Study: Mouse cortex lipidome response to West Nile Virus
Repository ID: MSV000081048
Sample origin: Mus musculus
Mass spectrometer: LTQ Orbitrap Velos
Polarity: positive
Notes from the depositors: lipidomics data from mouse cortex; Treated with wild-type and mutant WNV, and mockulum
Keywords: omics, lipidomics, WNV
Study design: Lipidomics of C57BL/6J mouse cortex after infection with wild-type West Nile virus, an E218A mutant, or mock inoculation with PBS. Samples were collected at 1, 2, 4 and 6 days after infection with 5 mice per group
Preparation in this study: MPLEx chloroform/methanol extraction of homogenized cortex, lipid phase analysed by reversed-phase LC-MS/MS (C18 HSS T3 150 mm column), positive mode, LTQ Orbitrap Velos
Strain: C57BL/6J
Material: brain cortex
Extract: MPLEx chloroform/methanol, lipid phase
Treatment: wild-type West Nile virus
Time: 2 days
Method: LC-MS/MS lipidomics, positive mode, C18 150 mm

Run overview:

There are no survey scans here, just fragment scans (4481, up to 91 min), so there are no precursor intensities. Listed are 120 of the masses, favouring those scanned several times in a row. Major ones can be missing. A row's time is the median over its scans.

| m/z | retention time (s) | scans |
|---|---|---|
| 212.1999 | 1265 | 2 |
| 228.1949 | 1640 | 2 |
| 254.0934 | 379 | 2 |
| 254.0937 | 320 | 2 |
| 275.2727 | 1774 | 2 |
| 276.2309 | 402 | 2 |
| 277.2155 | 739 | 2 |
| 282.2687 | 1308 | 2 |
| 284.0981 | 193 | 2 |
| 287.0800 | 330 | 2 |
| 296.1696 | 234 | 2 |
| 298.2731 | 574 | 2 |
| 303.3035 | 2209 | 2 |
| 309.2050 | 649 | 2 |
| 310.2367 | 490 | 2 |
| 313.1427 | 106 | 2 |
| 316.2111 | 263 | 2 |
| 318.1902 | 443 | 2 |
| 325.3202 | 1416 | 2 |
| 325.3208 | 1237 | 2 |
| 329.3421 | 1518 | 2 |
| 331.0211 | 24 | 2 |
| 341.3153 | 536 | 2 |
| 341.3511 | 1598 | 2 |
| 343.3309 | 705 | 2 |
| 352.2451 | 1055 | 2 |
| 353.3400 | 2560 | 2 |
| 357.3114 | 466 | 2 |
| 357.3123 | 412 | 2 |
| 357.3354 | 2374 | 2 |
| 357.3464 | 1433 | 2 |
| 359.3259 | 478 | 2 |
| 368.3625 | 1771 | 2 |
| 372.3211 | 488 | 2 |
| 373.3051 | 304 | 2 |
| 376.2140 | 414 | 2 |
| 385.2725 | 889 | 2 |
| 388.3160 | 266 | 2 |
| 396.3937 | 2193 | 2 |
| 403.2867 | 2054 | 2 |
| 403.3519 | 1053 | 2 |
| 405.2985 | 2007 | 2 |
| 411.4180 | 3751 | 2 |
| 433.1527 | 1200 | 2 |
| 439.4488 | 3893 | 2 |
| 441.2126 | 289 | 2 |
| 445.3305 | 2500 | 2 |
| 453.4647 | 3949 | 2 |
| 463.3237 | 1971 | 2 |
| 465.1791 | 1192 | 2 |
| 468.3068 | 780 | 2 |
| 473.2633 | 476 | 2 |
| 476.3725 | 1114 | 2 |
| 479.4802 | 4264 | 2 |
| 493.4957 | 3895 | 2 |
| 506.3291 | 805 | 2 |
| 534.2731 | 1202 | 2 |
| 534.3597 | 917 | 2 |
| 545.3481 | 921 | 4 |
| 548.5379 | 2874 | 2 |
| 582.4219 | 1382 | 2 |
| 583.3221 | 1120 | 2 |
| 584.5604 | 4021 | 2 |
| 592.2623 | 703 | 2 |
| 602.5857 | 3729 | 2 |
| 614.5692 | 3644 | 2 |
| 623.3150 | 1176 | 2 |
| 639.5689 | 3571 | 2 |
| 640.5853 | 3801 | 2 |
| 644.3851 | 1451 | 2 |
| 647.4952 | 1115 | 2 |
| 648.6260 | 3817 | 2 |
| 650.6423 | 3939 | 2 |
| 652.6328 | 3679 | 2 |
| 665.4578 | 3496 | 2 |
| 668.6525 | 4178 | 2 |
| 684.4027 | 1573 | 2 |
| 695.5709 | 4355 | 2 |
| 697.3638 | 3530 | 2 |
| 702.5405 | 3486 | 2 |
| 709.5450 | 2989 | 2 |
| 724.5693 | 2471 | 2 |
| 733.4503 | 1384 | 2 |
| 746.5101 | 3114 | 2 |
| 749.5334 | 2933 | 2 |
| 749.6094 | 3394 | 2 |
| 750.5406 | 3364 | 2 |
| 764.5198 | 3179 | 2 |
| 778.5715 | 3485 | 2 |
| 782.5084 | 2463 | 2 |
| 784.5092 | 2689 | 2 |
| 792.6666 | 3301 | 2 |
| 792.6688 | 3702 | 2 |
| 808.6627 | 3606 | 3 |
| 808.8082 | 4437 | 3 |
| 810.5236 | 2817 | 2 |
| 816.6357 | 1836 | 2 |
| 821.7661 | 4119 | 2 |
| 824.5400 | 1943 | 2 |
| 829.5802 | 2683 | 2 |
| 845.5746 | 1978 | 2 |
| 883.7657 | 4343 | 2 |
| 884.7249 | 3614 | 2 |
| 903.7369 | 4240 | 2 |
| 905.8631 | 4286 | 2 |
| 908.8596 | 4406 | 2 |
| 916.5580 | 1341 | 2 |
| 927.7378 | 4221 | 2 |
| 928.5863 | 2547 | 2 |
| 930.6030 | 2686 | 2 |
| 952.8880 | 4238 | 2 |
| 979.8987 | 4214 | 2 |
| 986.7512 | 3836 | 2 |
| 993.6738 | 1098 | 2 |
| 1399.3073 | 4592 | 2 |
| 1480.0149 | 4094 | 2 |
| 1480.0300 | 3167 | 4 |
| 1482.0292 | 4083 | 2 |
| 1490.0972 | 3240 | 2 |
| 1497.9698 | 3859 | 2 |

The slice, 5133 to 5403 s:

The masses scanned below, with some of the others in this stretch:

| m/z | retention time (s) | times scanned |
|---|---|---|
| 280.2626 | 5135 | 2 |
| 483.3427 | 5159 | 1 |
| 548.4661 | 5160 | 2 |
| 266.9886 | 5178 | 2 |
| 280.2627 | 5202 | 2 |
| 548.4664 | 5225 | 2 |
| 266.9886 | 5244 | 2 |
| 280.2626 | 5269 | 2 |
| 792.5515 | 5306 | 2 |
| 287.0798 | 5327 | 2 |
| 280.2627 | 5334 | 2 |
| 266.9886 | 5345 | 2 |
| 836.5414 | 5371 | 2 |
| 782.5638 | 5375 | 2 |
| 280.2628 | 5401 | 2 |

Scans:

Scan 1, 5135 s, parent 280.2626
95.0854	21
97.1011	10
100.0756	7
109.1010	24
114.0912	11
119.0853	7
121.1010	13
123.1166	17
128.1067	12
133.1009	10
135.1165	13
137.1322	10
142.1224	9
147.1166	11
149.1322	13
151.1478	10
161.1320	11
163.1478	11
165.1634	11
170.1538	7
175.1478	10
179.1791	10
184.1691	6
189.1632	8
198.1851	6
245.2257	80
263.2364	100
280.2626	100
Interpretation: Likely the lipid FA 18:2 amide (C18H33NO, [M+H]+).
Assigned peaks: 280.2626 = precursor; 263.2364 = C18H31O+ (loss of NH3); 245.2257 = C18H29+ (loss of H2O + NH3); 198.1851 = C12H24NO+ (loss of C6H10); 184.1691 = C11H22NO+ (loss of C7H12); 179.1791 = C13H23+ (loss of C5H11NO); 170.1538 = C10H20NO+ (loss of C8H14); 165.1634 = C12H21+ (loss of C6H13NO); 163.1478 = C12H19+ (loss of C6H15NO); 151.1478 = C11H19+ (loss of C7H15NO); 149.1322 = C11H17+ (loss of C7H17NO); 147.1166 = C11H15+; 142.1224 = C8H16NO+ (loss of C10H18); 137.1322 = C10H17+ (loss of C8H17NO); 135.1165 = C10H15+ (loss of C8H19NO); 133.1009 = C10H13+; 128.1067 = C7H14NO+ (loss of C11H20); 123.1166 = C9H15+ (loss of C9H19NO); 121.1010 = C9H13+ (loss of C9H21NO); 119.0853 = C9H11+; 114.0912 = C6H12NO+ (loss of C12H22); 109.1010 = C8H13+ (loss of C10H21NO); 100.0756 = C5H10NO+ (loss of C13H24); 97.1011 = C7H13+ (loss of C11H21NO); 95.0854 = C7H11+ (loss of C11H23NO)

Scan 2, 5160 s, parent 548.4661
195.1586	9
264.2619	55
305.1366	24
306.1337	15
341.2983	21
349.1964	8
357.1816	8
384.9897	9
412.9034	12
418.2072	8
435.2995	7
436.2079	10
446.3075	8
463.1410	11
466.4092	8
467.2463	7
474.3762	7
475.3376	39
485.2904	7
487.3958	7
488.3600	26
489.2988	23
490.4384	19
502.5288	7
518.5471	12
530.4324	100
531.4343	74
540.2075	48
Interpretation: Ion formula probably C34H62NO4+.

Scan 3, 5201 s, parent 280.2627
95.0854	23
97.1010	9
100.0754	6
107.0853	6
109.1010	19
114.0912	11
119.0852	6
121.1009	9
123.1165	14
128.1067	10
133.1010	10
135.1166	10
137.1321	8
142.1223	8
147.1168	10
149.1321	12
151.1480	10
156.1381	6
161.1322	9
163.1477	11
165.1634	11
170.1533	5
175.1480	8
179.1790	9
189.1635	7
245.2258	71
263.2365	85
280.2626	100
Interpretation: Likely the lipid FA 18:2 amide (C18H33NO, [M+H]+).
Assigned peaks: 280.2626 = precursor; 263.2365 = C18H31O+ (loss of NH3); 245.2258 = C18H29+ (loss of H2O + NH3); 179.1790 = C13H23+ (loss of C5H11NO); 170.1533 = C10H20NO+ (loss of C8H14); 165.1634 = C12H21+ (loss of C6H13NO); 163.1477 = C12H19+ (loss of C6H15NO); 156.1381 = C9H18NO+ (loss of C9H16); 151.1480 = C11H19+ (loss of C7H15NO); 149.1321 = C11H17+ (loss of C7H17NO); 147.1168 = C11H15+; 142.1223 = C8H16NO+ (loss of C10H18); 137.1321 = C10H17+ (loss of C8H17NO); 135.1166 = C10H15+ (loss of C8H19NO); 133.1010 = C10H13+; 128.1067 = C7H14NO+ (loss of C11H20); 123.1165 = C9H15+ (loss of C9H19NO); 121.1009 = C9H13+ (loss of C9H21NO); 119.0852 = C9H11+; 114.0912 = C6H12NO+ (loss of C12H22); 109.1010 = C8H13+ (loss of C10H21NO); 107.0853 = C8H11+ (loss of C10H23NO); 100.0754 = C5H10NO+ (loss of C13H24); 97.1010 = C7H13+ (loss of C11H21NO); 95.0854 = C7H11+ (loss of C11H23NO)

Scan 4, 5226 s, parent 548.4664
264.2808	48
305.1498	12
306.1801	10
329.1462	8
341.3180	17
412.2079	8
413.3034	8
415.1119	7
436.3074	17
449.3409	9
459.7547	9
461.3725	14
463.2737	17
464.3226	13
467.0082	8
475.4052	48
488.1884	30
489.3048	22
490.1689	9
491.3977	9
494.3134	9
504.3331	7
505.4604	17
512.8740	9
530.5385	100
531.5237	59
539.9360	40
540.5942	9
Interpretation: Ion formula probably C34H62NO4+. This scan alone may not settle the call.

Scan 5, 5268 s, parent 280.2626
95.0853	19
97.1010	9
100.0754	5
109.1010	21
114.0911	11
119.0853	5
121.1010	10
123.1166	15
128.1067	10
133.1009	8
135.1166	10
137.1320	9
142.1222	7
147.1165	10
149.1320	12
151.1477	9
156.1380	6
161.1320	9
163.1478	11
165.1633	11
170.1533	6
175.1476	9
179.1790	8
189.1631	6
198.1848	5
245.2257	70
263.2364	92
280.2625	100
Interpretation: Likely the lipid FA 18:2 amide (C18H33NO, [M+H]+).
Assigned peaks: 280.2625 = precursor; 263.2364 = C18H31O+ (loss of NH3); 245.2257 = C18H29+ (loss of H2O + NH3); 198.1848 = C12H24NO+ (loss of C6H10); 179.1790 = C13H23+ (loss of C5H11NO); 170.1533 = C10H20NO+ (loss of C8H14); 165.1633 = C12H21+ (loss of C6H13NO); 163.1478 = C12H19+ (loss of C6H15NO); 156.1380 = C9H18NO+ (loss of C9H16); 151.1477 = C11H19+ (loss of C7H15NO); 149.1320 = C11H17+ (loss of C7H17NO); 147.1165 = C11H15+; 142.1222 = C8H16NO+ (loss of C10H18); 137.1320 = C10H17+ (loss of C8H17NO); 135.1166 = C10H15+ (loss of C8H19NO); 133.1009 = C10H13+; 128.1067 = C7H14NO+ (loss of C11H20); 123.1166 = C9H15+ (loss of C9H19NO); 121.1010 = C9H13+ (loss of C9H21NO); 119.0853 = C9H11+; 114.0911 = C6H12NO+ (loss of C12H22); 109.1010 = C8H13+ (loss of C10H21NO); 100.0754 = C5H10NO+ (loss of C13H24); 97.1010 = C7H13+ (loss of C11H21NO); 95.0853 = C7H11+ (loss of C11H23NO)

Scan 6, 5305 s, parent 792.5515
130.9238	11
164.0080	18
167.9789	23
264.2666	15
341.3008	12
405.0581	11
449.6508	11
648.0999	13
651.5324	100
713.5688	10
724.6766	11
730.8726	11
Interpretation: Fragments are those of a phosphatidylethanolamine. Mass fits PE 40:6, C45H78NO8P, as [M+H]+. Only the total of carbons and double bonds is known.

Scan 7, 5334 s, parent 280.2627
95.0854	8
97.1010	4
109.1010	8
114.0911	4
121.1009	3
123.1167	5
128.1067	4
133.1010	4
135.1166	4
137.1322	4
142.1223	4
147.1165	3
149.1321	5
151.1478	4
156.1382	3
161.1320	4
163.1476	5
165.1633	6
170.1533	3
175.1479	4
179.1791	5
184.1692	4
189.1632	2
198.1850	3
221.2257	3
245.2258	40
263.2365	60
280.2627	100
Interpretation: Ion formula C18H34NO+; adduct and structure open. Class: Fatty Acyls.
Assigned peaks: 280.2627 = precursor; 263.2365 = C18H31O+ (loss of NH3); 245.2258 = C18H29+ (loss of H2O + NH3); 221.2257 = C16H29+ (loss of C2H5NO); 198.1850 = C12H24NO+ (loss of C6H10); 184.1692 = C11H22NO+ (loss of C7H12); 179.1791 = C13H23+ (loss of C5H11NO); 170.1533 = C10H20NO+ (loss of C8H14); 165.1633 = C12H21+ (loss of C6H13NO); 163.1476 = C12H19+ (loss of C6H15NO); 156.1382 = C9H18NO+ (loss of C9H16); 151.1478 = C11H19+ (loss of C7H15NO); 149.1321 = C11H17+ (loss of C7H17NO); 147.1165 = C11H15+; 142.1223 = C8H16NO+ (loss of C10H18); 137.1322 = C10H17+ (loss of C8H17NO); 135.1166 = C10H15+ (loss of C8H19NO); 133.1010 = C10H13+; 128.1067 = C7H14NO+ (loss of C11H20); 123.1167 = C9H15+ (loss of C9H19NO); 121.1009 = C9H13+ (loss of C9H21NO); 114.0911 = C6H12NO+ (loss of C12H22); 109.1010 = C8H13+ (loss of C10H21NO); 97.1010 = C7H13+ (loss of C11H21NO); 95.0854 = C7H11+ (loss of C11H23NO)

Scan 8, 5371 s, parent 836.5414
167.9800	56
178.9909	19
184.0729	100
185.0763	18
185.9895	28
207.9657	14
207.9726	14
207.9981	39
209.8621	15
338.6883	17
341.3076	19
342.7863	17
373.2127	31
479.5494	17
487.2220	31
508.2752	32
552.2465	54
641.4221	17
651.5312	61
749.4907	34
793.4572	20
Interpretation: Lipid: PS 40:6 (C46H78NO10P, [M+H]+). Only the total of carbons and double bonds is known.
Assigned peaks: 552.2465 = C28H41O9P+•; 373.2127 = C19H34O5P+; 341.3076 = C24H39N+•

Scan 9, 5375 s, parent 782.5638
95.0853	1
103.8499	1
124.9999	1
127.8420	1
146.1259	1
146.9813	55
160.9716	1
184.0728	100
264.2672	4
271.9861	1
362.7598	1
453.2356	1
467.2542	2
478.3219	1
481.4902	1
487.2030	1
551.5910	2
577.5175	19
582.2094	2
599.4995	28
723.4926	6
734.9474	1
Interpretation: Ion formula C42H82NNaO8P+; adduct and structure open. Class: Glycerophospholipids.
Assigned peaks: 723.4926 = C39H73NaO8P+ (loss of C3H9N); 599.4995 = C37H68NaO4+ (loss of C5H14NO4P); 146.9813 = C2H5NaO4P+

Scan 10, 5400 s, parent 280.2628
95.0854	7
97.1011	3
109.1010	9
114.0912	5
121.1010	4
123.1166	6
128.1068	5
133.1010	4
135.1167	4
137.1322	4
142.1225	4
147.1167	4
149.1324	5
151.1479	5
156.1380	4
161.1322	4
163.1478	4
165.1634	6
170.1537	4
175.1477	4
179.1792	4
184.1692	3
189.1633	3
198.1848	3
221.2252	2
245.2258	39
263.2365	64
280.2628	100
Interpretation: Ion formula C18H34NO+; adduct and structure open. Class: Fatty Acyls.
Assigned peaks: 280.2628 = precursor; 263.2365 = C18H31O+ (loss of NH3); 245.2258 = C18H29+ (loss of H2O + NH3); 198.1848 = C12H24NO+ (loss of C6H10); 184.1692 = C11H22NO+ (loss of C7H12); 179.1792 = C13H23+ (loss of C5H11NO); 170.1537 = C10H20NO+ (loss of C8H14); 165.1634 = C12H21+ (loss of C6H13NO); 163.1478 = C12H19+ (loss of C6H15NO); 156.1380 = C9H18NO+ (loss of C9H16); 151.1479 = C11H19+ (loss of C7H15NO); 149.1324 = C11H17+ (loss of C7H17NO); 147.1167 = C11H15+; 142.1225 = C8H16NO+ (loss of C10H18); 137.1322 = C10H17+ (loss of C8H17NO); 135.1167 = C10H15+ (loss of C8H19NO); 133.1010 = C10H13+; 128.1068 = C7H14NO+ (loss of C11H20); 123.1166 = C9H15+ (loss of C9H19NO); 121.1010 = C9H13+ (loss of C9H21NO); 114.0912 = C6H12NO+ (loss of C12H22); 109.1010 = C8H13+ (loss of C10H21NO); 97.1011 = C7H13+ (loss of C11H21NO); 95.0854 = C7H11+ (loss of C11H23NO)

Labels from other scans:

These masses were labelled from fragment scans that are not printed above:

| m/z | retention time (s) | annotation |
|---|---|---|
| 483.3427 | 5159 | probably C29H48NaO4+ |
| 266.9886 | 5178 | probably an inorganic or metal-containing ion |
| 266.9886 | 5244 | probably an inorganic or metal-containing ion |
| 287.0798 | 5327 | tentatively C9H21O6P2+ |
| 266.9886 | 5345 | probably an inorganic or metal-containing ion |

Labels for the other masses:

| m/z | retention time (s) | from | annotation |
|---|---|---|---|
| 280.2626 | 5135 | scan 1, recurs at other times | likely FA 18:2 amide, C18H33NO [M+H]+ (perhaps background, or a peak's tail) |
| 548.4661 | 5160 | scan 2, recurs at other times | tentatively C34H62NO4+ (perhaps background, or a peak's tail) |
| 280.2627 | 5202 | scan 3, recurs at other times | likely FA 18:2 amide, C18H33NO [M+H]+ (perhaps background, or a peak's tail) |
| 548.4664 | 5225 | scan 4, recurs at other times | tentatively C34H62NO4+ (perhaps background, or a peak's tail) |
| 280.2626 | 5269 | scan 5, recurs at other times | likely FA 18:2 amide, C18H33NO [M+H]+ (perhaps background, or a peak's tail) |
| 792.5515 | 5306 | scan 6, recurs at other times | PE 40:6, C45H78NO8P [M+H]+ (perhaps background, or a peak's tail) |
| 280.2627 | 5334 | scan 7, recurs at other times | C18H34NO+ (perhaps background, or a peak's tail) |
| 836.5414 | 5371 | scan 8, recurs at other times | PS 40:6, C46H78NO10P [M+H]+ (perhaps background, or a peak's tail) |
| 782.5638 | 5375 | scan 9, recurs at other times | C42H82NNaO8P+ (perhaps background, or a peak's tail) |
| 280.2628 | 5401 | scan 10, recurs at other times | C18H34NO+ (perhaps background, or a peak's tail) |